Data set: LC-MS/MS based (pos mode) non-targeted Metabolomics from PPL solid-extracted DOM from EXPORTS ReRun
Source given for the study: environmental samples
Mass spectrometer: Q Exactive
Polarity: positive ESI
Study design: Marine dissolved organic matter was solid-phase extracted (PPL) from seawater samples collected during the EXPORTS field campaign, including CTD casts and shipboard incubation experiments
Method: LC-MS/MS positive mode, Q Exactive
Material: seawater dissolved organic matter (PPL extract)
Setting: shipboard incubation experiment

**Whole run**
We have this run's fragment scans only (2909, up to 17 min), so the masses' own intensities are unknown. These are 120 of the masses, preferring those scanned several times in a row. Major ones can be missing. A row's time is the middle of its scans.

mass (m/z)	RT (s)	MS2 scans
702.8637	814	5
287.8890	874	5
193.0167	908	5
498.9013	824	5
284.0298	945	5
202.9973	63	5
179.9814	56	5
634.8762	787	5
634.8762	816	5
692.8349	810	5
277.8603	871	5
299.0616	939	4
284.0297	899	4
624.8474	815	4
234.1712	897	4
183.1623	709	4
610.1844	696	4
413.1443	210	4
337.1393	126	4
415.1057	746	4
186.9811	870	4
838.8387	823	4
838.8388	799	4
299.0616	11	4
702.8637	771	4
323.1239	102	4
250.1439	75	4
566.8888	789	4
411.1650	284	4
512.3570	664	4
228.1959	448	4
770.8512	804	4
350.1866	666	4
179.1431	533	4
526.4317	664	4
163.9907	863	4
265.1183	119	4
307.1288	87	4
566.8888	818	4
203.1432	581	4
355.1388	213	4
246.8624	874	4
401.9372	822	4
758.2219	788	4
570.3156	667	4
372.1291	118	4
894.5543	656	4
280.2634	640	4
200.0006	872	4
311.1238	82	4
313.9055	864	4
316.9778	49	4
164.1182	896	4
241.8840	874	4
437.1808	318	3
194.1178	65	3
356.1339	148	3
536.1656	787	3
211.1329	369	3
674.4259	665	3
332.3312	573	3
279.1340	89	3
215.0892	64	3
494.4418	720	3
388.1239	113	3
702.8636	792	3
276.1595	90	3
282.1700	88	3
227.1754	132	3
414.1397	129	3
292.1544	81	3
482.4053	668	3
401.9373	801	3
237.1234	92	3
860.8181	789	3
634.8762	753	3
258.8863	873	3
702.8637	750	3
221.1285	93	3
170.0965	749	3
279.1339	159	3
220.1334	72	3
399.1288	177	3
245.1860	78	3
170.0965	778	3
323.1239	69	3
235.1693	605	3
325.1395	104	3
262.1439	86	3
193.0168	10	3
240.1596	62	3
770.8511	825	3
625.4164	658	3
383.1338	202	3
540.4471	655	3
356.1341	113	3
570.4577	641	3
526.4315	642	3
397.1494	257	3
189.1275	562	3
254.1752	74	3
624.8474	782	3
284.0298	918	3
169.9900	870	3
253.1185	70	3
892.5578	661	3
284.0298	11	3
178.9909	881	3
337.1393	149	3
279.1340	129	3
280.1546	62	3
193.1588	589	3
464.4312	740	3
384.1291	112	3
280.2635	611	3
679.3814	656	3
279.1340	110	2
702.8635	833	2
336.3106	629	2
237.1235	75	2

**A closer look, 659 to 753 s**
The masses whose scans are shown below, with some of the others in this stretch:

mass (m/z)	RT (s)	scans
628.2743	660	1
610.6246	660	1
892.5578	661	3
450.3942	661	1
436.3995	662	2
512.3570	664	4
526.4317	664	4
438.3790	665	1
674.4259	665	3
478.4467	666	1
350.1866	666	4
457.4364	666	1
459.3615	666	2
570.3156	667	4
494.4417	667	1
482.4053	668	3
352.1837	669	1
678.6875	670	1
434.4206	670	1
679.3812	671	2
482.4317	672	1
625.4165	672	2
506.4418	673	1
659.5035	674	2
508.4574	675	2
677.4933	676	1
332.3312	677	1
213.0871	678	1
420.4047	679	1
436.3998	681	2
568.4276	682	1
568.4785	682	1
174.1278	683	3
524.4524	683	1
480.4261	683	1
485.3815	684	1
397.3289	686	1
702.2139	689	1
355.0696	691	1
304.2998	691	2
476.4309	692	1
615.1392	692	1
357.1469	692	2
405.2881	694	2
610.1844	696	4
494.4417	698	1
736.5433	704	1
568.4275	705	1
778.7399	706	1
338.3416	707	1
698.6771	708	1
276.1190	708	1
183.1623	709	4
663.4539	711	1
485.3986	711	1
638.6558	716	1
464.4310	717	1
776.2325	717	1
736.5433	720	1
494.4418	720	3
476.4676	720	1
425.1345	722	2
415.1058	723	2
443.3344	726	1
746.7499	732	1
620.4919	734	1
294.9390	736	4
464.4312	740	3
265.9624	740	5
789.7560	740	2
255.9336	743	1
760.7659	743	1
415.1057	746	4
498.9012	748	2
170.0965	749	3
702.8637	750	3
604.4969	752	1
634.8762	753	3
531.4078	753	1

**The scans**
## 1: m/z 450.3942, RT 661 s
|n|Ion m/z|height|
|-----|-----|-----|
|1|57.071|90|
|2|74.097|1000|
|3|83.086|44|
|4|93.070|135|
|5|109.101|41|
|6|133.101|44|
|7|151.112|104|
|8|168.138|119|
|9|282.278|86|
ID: Tentative composition C28H52NO3+.
Assigned peaks: 57.071 C4H9+; 74.097 C4H12N+; 83.086 C6H11+; 93.070 C7H9+; 109.101 C8H13+; 133.101 C10H13+; 151.112 C10H15O+; 168.138 C10H18NO+

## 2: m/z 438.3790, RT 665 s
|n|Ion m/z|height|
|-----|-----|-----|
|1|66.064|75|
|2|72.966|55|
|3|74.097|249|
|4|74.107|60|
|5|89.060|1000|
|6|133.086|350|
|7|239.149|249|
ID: Composition C23H52NO6+; not identified further.
Assigned peaks: 239.149 C10H23O6+

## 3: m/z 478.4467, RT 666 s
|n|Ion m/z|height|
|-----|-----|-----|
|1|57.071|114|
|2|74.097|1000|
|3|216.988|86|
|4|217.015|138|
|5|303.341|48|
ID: Fragments with one fitting formula: 74.097 C4H12N+, 57.071 C4H9+.

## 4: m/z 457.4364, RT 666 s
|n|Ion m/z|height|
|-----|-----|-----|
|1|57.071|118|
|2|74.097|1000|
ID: Candidate ion formulas, none certain: C27H57N2O3+, score 0.55. Top candidate: [M+H]+ of C27H56N2O3. If C27H57N2O3+: fragment formulas: 74.097 C4H12N+, 57.071 C4H9+.

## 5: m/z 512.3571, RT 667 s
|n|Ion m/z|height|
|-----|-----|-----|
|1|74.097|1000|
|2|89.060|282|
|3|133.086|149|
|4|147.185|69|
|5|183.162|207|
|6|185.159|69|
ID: Fragments with one fitting formula: 133.086 C6H13O3+, 89.060 C4H9O2+, 74.097 C4H12N+. Possible markers: 89.060 (polyethylene glycol unit). Candidate ion formulas, none certain: C28H50NO7+, score 0.19.

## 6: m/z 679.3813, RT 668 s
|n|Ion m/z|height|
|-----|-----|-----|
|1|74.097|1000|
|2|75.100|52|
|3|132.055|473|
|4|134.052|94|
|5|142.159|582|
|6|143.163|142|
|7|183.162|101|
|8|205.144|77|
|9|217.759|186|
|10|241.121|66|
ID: Fragments with one fitting formula: 142.159 C9H20N+, 74.097 C4H12N+.

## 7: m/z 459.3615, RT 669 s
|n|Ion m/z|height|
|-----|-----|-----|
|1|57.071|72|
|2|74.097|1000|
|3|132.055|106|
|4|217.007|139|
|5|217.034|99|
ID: Fragments with one fitting formula: 74.097 C4H12N+. Candidate ion formulas, none certain: C25H51N2O3S+, score 0.21.

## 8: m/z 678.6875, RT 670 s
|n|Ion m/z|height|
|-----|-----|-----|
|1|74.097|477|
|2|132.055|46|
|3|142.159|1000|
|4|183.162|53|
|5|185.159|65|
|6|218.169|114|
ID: Fragments with one fitting formula: 142.159 C9H20N+, 74.097 C4H12N+. Candidate ion formulas, none certain: C43H88N3O2+, score 0.37.

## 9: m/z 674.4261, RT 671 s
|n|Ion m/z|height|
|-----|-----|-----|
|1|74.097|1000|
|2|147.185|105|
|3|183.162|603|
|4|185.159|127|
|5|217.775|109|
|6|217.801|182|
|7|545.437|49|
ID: Fragments with one fitting formula: 74.097 C4H12N+. Candidate ion formulas, none certain: C38H60NO9+, score 0.41.

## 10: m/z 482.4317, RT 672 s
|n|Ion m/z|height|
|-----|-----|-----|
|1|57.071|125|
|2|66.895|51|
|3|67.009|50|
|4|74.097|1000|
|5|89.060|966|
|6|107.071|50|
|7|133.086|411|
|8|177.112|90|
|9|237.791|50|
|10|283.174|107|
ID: Fragments with one fitting formula: 133.086 C6H13O3+, 89.060 C4H9O2+, 74.097 C4H12N+. Possible markers: 133.086 (polyethylene glycol unit), 89.060 (polyethylene glycol unit).

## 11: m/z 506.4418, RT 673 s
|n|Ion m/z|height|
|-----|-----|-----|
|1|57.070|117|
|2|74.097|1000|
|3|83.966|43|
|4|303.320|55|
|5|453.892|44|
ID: Composition C28H60NO6+; not identified further. A better scan would help confirm this.
Assigned peaks: 57.070 C4H9+

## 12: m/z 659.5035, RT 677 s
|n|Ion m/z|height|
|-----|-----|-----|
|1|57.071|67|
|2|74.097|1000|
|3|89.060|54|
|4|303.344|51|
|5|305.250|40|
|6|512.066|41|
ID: Fragments with one fitting formula: 89.060 C4H9O2+, 74.097 C4H12N+.

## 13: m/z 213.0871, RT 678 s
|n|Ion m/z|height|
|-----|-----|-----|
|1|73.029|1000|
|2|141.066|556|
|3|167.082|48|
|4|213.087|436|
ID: C9H13N2O4+; most likely C9H12N2O4 as [M+H]+. No structure assigned.
Possible structures for C9H12N2O4 [M+H]+ (probability): 15% 3-[3-(2-carboxyethyl)imidazol-3-ium-1-yl]propanoic acid, O=C([O-])CC[n+]1ccn(CCC(=O)O)c1; 85% something else
Assigned peaks: 73.029 C3H5O2+; 141.066 C6H9N2O2+ (C3H4O2 lost); 167.082 C8H11N2O2+ (CH2O2 lost); 213.087 precursor

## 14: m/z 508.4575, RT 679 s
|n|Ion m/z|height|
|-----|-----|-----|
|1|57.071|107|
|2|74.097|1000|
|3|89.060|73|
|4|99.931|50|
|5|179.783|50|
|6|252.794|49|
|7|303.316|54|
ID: Fragments with one fitting formula: 89.060 C4H9O2+, 74.097 C4H12N+.

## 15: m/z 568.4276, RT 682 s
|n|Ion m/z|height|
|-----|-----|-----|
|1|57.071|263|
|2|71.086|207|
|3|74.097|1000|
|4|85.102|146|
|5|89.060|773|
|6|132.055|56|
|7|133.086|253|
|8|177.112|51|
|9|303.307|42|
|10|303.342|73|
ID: Fragments with one fitting formula: 133.086 C6H13O3+, 89.060 C4H9O2+, 85.102 C6H13+, 74.097 C4H12N+, 71.086 C5H11+. Possible markers: 133.086 (polyethylene glycol unit), 89.060 (polyethylene glycol unit).

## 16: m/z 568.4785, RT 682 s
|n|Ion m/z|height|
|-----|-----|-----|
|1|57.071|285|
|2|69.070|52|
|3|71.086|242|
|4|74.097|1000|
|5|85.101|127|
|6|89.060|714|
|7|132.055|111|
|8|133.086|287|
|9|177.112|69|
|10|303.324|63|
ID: Composition C30H66NO8+; not identified further.
Assigned peaks: 57.071 C4H9+; 69.070 C5H9+; 71.086 C5H11+; 85.101 C6H13+

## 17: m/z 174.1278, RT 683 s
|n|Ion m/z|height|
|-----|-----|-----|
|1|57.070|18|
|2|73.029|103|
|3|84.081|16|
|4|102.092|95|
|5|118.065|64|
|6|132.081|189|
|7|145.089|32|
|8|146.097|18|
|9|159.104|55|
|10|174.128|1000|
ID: Likely 2,2,4-Trimethyl-1,2-dihydroquinoline, CC1=CC(C)(C)Nc2ccccc21 (C12H15N, [M+H]+).
Possible structures for C12H15N [M+H]+ (probability): 76% 2,2,4-Trimethyl-1,2-dihydroquinoline, CC1=CC(C)(C)Nc2ccccc21; 24% something else
Assigned peaks: 57.070 C4H9+; 84.081 C5H10N+ (C7H6 lost); 118.065 C8H8N+ (C4H8 lost); 132.081 C9H10N+ (C3H6 lost); 145.089 C10H11N+•; 146.097 C10H12N+ (C2H4 lost); 159.104 C11H13N+•; 174.128 precursor

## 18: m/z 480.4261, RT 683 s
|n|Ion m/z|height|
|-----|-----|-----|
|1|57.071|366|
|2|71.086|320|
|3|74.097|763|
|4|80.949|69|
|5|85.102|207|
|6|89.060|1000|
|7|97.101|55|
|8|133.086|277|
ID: Composition C26H58NO6+; not identified further.
Assigned peaks: 57.071 C4H9+; 71.086 C5H11+; 85.102 C6H13+; 97.101 C7H13+

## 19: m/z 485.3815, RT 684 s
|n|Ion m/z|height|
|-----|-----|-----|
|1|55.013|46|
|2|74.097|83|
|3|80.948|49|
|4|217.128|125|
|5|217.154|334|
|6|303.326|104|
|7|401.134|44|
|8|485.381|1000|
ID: Composition C26H54NaO6+; not identified further. Another ion of the same compound would help confirm this.

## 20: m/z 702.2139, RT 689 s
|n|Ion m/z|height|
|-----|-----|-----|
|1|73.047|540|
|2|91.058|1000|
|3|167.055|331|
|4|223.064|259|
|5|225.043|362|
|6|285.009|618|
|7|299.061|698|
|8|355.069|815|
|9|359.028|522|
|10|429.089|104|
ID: Reads as siloxane background ion.

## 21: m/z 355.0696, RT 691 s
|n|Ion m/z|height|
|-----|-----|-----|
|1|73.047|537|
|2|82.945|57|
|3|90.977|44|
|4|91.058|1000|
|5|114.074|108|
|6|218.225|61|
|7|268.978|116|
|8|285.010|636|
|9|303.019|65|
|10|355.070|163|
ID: Reads as siloxane background ion.

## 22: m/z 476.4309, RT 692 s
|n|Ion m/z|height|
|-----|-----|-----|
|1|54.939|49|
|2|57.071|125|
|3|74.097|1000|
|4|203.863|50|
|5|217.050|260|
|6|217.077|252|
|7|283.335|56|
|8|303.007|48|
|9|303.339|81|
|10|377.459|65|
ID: Tentative composition C27H58NO5+. A better scan would help confirm this.
Assigned peaks: 57.071 C4H9+

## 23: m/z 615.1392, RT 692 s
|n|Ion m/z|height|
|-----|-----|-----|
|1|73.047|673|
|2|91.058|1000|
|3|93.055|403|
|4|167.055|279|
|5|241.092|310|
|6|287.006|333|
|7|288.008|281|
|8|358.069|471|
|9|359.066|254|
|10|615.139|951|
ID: Fragments with one fitting formula: 93.055 C3H9O3+.

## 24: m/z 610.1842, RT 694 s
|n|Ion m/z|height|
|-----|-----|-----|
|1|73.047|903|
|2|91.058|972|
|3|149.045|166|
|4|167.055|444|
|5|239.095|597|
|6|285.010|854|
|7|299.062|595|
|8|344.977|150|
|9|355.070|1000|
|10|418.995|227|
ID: Reads as siloxane background ion.

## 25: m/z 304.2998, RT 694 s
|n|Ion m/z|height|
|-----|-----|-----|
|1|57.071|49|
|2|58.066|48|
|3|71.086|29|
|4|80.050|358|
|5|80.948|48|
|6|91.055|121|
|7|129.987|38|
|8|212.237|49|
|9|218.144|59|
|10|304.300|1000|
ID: [M]+ of C21H38N; probably Benzododecinium, CCCCCCCCCCCC[N+](C)(C)Cc1ccccc1 or a near isomer.
Assigned peaks: 57.071 C4H9+; 58.066 C3H8N+; 71.086 C5H11+; 80.050 C5H6N+; 91.055 C7H7+; 212.237 C14H30N+ (C7H8 lost); 304.300 precursor

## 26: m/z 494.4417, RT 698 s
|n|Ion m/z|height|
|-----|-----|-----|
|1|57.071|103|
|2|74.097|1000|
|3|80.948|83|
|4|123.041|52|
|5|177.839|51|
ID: Tentative composition C27H60NO6+. Another ion of the same compound would help confirm this.
Assigned peaks: 57.071 C4H9+; 74.097 C4H12N+

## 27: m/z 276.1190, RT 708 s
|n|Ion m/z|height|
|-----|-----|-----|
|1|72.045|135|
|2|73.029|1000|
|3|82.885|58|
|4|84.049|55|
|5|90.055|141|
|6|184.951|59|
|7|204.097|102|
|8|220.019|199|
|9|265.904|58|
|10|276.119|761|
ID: Fragments with one fitting formula: 90.055 C3H8NO2+, 73.029 C3H5O2+, 72.045 C3H6NO+. Candidate ion formulas, none certain: C10H18N3O6+, score 0.29.

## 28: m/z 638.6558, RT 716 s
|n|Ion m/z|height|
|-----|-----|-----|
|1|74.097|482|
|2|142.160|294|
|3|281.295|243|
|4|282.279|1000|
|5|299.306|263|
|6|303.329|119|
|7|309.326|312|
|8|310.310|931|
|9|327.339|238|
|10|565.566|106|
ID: Candidate ion formulas, none certain: C40H84N3O2+, score 0.55. If C40H84N3O2+: peaks explained: 310.310 C20H40NO+, 299.306 C18H39N2O+, 282.279 C18H36NO+, 281.295 C18H37N2+, 142.160 C9H20N+, 74.097 C4H12N+.

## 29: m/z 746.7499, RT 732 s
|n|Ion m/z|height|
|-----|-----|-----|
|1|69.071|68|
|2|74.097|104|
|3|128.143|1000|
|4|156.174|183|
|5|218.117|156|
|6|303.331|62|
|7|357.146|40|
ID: Fragments with one fitting formula: 128.143 C8H18N+, 74.097 C4H12N+, 69.071 C5H9+. Candidate ion formulas, none certain: C48H96N3O2+, score 0.22.

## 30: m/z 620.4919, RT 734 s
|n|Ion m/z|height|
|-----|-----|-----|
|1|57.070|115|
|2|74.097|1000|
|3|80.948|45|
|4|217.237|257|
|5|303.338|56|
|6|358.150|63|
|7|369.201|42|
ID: Fragments with one fitting formula: 74.097 C4H12N+, 57.070 C4H9+. Candidate ion formulas, none certain: C34H70NO6S+, score 0.38.

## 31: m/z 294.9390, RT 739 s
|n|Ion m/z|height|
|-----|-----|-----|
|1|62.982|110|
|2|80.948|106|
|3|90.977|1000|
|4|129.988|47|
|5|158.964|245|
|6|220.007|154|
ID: Reads as salt cluster ion.

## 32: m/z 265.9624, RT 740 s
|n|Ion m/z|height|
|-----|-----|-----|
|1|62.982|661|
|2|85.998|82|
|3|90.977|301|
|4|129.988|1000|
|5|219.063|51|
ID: Reads as inorganic or metal-containing ion.

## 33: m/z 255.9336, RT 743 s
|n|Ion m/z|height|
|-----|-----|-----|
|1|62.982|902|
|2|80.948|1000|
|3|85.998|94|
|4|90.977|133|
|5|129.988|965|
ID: Reads as inorganic or metal-containing ion.

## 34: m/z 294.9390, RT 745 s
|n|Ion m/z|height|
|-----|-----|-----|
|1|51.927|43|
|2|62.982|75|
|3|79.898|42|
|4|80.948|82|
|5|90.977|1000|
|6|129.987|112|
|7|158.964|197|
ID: Reads as salt cluster ion.

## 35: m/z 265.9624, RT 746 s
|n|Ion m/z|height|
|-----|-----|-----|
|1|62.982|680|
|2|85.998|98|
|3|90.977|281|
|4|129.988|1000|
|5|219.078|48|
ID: Reads as inorganic or metal-containing ion.

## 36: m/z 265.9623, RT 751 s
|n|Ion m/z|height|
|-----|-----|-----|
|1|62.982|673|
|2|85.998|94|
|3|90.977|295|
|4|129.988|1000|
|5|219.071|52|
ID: Reads as inorganic or metal-containing ion.

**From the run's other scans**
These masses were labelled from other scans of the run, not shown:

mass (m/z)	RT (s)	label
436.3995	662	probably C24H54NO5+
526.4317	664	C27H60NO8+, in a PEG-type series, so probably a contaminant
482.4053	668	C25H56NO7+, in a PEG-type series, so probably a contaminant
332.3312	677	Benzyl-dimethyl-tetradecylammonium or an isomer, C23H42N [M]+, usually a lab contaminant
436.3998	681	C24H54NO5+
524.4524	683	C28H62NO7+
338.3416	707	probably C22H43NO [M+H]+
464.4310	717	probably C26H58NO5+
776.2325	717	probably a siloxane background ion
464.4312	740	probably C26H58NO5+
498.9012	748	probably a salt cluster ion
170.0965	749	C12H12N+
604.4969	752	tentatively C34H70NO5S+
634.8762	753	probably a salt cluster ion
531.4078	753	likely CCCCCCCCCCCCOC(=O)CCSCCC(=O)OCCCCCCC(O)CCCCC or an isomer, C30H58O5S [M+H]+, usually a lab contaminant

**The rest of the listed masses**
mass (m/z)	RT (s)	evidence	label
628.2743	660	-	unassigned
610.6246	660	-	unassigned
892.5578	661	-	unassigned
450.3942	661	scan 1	tentatively C28H52NO3+
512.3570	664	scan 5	unassigned
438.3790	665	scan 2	C23H52NO6+, in a PEG-type series, so probably a contaminant
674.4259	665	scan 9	unassigned
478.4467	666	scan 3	unassigned
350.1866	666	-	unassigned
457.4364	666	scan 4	unassigned
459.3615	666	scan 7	unassigned
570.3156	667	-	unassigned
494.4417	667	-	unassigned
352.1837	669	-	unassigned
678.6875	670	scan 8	unassigned
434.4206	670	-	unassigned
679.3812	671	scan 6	unassigned
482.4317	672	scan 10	unassigned
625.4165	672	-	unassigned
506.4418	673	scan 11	probably C28H60NO6+
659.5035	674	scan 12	unassigned
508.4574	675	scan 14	unassigned
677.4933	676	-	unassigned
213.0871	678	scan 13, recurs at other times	probably C9H12N2O4 [M+H]+ (perhaps background, or a peak's tail)
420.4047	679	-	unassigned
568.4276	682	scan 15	unassigned
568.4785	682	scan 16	C30H66NO8+
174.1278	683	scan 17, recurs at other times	likely 2,2,4-Trimethyl-1,2-dihydroquinoline, C12H15N [M+H]+, usually a lab contaminant (perhaps background, or a peak's tail)
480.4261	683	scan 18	C26H58NO6+
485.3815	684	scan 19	probably C26H54NaO6+
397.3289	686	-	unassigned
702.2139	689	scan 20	probably a siloxane background ion
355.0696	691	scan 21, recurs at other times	probably a siloxane background ion (perhaps background, or a peak's tail)
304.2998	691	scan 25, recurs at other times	likely Benzododecinium or an isomer, C21H38N [M]+, usually a lab contaminant (perhaps background, or a peak's tail)
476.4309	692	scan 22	tentatively C27H58NO5+
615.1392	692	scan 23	unassigned
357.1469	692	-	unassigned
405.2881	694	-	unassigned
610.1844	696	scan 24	probably a siloxane background ion
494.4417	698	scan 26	tentatively C27H60NO6+
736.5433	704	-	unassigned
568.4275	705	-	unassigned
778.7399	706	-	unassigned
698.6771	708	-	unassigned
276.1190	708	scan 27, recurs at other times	unassigned (perhaps background, or a peak's tail)
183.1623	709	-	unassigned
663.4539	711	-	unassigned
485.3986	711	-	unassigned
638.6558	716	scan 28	unassigned
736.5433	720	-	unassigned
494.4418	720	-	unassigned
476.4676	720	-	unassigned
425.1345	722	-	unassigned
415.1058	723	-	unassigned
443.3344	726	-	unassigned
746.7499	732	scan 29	unassigned
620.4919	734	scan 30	unassigned
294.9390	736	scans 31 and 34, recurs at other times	probably a salt cluster ion (perhaps background, or a peak's tail)
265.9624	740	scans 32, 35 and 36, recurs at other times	probably an inorganic or metal-containing ion (perhaps background, or a peak's tail)
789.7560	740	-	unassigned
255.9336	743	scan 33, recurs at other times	probably an inorganic or metal-containing ion (perhaps background, or a peak's tail)
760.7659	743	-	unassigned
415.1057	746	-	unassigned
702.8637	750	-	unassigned